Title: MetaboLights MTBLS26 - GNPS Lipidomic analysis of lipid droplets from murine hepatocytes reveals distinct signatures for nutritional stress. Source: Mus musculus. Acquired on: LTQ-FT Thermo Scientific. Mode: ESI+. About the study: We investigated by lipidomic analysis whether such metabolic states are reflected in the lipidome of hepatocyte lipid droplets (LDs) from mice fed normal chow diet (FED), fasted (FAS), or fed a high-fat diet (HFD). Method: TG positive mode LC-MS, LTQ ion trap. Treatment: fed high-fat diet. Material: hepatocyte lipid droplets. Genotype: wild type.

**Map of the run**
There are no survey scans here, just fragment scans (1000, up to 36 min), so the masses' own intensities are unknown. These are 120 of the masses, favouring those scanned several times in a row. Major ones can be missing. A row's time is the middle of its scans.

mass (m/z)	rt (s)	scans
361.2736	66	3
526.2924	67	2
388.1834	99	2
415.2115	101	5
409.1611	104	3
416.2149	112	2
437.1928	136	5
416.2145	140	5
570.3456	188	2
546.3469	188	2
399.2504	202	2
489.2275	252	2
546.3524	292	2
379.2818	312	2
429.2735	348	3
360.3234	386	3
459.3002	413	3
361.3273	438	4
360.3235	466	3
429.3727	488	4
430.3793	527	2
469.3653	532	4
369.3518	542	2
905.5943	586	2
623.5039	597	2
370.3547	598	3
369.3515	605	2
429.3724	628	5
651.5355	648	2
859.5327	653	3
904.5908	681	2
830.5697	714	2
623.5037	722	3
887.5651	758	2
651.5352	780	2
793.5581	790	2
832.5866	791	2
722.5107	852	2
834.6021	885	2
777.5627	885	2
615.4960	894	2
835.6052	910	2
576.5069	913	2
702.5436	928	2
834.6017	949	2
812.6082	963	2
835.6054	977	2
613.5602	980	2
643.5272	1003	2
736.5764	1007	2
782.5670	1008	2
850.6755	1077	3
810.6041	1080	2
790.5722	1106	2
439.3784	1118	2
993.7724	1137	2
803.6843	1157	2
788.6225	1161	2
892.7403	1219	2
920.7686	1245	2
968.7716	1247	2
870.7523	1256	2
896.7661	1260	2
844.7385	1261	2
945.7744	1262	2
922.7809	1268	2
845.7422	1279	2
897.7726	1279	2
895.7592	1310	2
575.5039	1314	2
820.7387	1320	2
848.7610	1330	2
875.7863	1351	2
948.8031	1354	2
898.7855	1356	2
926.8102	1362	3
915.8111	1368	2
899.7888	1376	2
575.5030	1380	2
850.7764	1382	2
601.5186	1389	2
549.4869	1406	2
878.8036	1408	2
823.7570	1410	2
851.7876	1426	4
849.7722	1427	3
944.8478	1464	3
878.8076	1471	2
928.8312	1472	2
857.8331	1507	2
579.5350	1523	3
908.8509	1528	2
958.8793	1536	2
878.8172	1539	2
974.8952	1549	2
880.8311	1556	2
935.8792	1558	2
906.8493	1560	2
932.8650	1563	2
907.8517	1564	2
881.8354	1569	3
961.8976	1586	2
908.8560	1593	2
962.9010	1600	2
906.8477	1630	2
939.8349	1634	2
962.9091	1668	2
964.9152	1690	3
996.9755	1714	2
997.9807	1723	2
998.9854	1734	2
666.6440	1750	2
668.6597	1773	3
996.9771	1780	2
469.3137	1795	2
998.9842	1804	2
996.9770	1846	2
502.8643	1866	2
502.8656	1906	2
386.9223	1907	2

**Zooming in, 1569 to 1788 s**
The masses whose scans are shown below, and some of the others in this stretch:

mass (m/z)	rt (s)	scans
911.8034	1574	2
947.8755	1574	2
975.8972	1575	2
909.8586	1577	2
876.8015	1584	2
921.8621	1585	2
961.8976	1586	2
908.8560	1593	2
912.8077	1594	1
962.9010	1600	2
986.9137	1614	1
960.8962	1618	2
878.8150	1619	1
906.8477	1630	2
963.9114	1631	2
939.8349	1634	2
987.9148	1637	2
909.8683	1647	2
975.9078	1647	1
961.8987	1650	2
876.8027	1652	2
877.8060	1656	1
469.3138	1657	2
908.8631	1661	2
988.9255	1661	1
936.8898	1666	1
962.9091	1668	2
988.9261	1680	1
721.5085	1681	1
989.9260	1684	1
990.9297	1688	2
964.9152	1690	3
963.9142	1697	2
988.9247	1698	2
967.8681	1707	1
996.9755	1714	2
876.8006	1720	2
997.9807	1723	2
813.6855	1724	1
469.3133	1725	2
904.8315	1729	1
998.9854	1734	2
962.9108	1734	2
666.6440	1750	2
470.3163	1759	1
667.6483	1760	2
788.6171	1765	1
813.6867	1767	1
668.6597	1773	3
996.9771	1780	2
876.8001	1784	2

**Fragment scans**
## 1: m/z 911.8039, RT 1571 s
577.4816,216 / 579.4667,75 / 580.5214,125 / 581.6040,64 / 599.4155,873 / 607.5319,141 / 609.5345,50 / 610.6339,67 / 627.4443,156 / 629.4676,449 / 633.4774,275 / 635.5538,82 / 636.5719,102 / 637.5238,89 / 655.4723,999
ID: Best ion formula, uncertain: C59H107O6+. Another ion of the same compound would help confirm this. Some main peaks are unassigned, so the spectrum may be mixed.

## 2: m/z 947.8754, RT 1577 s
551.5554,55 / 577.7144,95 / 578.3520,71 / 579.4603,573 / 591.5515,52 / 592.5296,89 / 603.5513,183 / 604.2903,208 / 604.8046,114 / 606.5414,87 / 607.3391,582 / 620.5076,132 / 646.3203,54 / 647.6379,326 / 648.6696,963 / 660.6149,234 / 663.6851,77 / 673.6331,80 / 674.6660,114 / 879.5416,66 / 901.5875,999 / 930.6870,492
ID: Best ion formula, uncertain: C59H115N2O6+. Another ion of the same compound would help confirm this.
Assigned peaks: 551.5554: C35H71N2O2+; 579.4603: C35H63O6+; 591.5515: C37H71N2O3+; 592.5296: C37H70NO4+; 606.5414: C38H72NO4+; 647.6379: C43H83O3+; 648.6696: C43H86NO2+; 660.6149: C39H82NO6+; 673.6331: C41H85O6+

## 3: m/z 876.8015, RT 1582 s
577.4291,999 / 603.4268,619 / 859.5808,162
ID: Best ion formula, uncertain: C55H106NO6+. This scan alone may not settle the call. Some main peaks are unassigned, so the spectrum may be mixed.

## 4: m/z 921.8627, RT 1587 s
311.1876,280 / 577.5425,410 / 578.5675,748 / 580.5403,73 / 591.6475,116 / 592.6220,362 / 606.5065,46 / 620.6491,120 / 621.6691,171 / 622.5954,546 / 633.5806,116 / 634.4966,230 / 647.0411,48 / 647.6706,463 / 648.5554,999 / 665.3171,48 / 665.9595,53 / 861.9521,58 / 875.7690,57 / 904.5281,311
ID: Best ion formula, uncertain: C57H113N2O6+. Another ion of the same compound would help confirm this.
Assigned peaks: 591.6475: C41H83O+; 621.6691: C41H85N2O+; 647.6706: C44H87O2+

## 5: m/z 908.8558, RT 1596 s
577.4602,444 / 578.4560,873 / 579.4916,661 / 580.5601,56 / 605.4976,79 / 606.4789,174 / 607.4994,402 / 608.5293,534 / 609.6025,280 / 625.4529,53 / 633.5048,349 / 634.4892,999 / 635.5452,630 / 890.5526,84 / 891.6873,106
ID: Best ion formula, uncertain: C57H112NO6+. What was isolated is the M+2 isotope of that ion.

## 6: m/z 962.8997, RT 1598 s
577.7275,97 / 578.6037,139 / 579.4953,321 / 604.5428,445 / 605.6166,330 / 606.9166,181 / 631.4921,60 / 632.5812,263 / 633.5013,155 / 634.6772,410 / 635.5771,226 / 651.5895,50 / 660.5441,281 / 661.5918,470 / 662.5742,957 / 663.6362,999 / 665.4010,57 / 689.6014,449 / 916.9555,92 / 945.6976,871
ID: Best ion formula, uncertain: C61H118NO6+. What was isolated is the M+2 isotope of that ion.

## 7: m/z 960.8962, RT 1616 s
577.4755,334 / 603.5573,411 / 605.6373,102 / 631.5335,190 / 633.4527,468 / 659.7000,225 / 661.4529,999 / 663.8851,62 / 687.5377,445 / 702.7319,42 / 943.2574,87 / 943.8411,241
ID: Best ion formula, uncertain: C61H118NO6+. This scan alone may not settle the call. Some main peaks are unassigned, so the spectrum may be mixed.

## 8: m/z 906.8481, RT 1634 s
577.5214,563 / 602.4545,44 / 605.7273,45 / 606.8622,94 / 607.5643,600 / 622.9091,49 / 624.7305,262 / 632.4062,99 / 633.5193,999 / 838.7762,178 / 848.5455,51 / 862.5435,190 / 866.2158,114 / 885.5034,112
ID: Ion formula C57H112NO6+; adduct and structure open.

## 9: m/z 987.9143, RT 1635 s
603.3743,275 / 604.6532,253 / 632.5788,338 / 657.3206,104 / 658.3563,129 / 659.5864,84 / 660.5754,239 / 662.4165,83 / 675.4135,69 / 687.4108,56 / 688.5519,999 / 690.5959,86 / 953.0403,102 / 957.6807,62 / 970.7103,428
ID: Best ion formula, uncertain: C63H120NO6+. What was isolated is the M+1 isotope of that ion.

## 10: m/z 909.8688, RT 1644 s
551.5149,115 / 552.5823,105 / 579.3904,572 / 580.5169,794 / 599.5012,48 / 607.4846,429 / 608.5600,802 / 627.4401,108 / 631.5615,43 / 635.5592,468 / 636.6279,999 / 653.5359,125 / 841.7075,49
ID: Best ion formula, uncertain: C57H114NO6+. What was isolated is the M+1 isotope of that ion.

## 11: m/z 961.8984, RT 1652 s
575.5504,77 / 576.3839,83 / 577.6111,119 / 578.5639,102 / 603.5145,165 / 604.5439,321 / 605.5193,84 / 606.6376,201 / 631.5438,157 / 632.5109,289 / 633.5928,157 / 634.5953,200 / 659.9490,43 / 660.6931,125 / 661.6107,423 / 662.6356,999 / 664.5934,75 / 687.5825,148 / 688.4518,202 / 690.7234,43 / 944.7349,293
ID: Best ion formula, uncertain: C61H118NO6+. What was isolated is the M+1 isotope of that ion.

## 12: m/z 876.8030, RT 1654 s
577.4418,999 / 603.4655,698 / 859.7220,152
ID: Best ion formula, uncertain: C55H106NO6+. This scan alone may not settle the call. Some main peaks are unassigned, so the spectrum may be mixed.

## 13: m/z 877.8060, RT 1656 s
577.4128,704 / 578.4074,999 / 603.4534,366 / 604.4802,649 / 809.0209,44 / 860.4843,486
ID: Best ion formula, uncertain: C55H106NO6+. What was isolated is the M+1 isotope of that ion.

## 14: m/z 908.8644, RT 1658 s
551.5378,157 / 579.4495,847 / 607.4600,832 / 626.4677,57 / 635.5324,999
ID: Ion formula C57H114NO6+; adduct and structure open. Some main peaks are unassigned, so the spectrum may be mixed.

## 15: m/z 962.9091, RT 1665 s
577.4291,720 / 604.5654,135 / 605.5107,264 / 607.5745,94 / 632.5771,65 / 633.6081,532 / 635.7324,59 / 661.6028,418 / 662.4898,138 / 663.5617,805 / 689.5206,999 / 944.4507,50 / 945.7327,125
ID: Best ion formula, uncertain: C61H120NO6+. Some main peaks are unassigned, so the spectrum may be mixed.

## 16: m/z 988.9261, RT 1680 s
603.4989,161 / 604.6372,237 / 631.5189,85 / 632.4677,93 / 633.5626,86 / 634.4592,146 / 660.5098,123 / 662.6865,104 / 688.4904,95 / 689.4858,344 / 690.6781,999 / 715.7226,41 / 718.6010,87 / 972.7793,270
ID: Best ion formula, uncertain: C63H122NO6+.
Assigned peaks: 604.6372: C41H82NO+; 662.6865: C44H88NO2+; 690.6781: C45H88NO3+

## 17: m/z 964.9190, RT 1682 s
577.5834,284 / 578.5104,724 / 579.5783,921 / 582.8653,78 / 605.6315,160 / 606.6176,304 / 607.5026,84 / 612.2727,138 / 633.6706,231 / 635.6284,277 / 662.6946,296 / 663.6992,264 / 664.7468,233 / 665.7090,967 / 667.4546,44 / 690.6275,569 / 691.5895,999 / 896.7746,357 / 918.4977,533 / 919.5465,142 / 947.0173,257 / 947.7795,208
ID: Best ion formula, uncertain: C61H120NO6+. What was isolated is the M+2 isotope of that ion.

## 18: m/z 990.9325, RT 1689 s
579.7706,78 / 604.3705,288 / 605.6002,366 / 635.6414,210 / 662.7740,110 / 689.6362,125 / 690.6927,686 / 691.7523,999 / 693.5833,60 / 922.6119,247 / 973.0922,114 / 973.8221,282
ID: Best ion formula, uncertain: C63H122NO6+. What was isolated is the M+2 isotope of that ion.

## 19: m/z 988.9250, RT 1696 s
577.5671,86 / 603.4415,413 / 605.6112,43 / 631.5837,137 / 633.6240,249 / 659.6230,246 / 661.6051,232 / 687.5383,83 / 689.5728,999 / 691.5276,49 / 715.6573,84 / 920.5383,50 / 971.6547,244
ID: Best ion formula, uncertain: C63H122NO6+. This scan alone may not settle the call. Some main peaks are unassigned, so the spectrum may be mixed.

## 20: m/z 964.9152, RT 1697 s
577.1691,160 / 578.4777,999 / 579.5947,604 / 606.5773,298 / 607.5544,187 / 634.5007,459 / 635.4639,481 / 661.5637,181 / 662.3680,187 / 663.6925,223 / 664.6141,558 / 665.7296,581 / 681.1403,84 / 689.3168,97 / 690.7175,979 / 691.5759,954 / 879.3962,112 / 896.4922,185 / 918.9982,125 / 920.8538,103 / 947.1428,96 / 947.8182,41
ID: Best ion formula, uncertain: C61H120NO6+. What was isolated is the M+2 isotope of that ion.

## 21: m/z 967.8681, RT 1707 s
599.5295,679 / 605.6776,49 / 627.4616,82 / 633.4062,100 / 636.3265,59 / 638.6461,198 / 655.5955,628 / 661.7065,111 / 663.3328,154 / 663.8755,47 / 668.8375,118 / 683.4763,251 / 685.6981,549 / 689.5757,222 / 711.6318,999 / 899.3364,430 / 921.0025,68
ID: Best ion formula, uncertain: C63H115O6+.

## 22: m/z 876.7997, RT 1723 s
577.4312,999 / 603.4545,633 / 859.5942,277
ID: Best ion formula, uncertain: C55H106NO6+. This scan alone may not settle the call. Some main peaks are unassigned, so the spectrum may be mixed.

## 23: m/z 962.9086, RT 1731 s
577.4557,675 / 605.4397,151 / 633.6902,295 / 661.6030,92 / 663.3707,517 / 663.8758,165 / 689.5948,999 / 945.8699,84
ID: Best ion formula, uncertain: C61H120NO6+. Some main peaks are unassigned, so the spectrum may be mixed.

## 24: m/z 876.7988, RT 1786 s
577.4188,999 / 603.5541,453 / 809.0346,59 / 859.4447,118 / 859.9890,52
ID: Ion formula C55H106NO6+; adduct and structure open. This scan alone may not settle the call. Some main peaks are unassigned, so the spectrum may be mixed.

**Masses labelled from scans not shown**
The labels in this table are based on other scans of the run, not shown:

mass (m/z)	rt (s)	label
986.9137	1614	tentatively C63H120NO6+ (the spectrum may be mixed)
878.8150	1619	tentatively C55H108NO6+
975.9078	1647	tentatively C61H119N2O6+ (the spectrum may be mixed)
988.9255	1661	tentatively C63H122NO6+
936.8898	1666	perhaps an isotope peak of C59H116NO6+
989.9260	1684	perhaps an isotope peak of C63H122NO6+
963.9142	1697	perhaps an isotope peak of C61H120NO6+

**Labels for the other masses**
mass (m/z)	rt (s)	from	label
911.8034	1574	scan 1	tentatively C59H107O6+ (the spectrum may be mixed)
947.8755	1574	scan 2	tentatively C59H115N2O6+
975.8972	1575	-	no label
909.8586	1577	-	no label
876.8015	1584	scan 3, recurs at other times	tentatively C55H106NO6+ (the spectrum may be mixed) (perhaps background, or a peak's tail)
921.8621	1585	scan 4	tentatively C57H113N2O6+
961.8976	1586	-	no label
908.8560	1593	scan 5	perhaps an isotope peak of C57H112NO6+
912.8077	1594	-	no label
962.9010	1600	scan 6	perhaps an isotope peak of C61H118NO6+
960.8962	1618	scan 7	tentatively C61H118NO6+ (the spectrum may be mixed)
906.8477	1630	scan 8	probably C57H112NO6+
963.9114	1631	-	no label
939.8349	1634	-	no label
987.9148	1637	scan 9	perhaps an isotope peak of C63H120NO6+
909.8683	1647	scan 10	perhaps an isotope peak of C57H114NO6+
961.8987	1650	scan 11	perhaps an isotope peak of C61H118NO6+
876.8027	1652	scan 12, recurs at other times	tentatively C55H106NO6+ (the spectrum may be mixed) (perhaps background, or a peak's tail)
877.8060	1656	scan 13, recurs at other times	perhaps an isotope peak of C55H106NO6+ (perhaps background, or a peak's tail)
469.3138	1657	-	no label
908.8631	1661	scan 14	probably C57H114NO6+ (the spectrum may be mixed)
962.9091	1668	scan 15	tentatively C61H120NO6+ (the spectrum may be mixed)
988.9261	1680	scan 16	tentatively C63H122NO6+
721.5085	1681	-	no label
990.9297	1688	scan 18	perhaps an isotope peak of C63H122NO6+
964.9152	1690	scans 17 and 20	perhaps an isotope peak of C61H120NO6+
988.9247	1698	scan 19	tentatively C63H122NO6+ (the spectrum may be mixed)
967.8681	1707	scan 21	tentatively C63H115O6+
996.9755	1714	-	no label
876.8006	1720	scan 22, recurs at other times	tentatively C55H106NO6+ (the spectrum may be mixed) (perhaps background, or a peak's tail)
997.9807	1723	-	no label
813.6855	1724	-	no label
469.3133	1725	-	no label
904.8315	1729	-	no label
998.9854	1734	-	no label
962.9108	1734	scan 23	tentatively C61H120NO6+ (the spectrum may be mixed)
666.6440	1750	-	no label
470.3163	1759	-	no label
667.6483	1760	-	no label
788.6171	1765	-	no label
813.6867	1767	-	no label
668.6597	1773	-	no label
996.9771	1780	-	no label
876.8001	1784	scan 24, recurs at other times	probably C55H106NO6+ (the spectrum may be mixed) (perhaps background, or a peak's tail)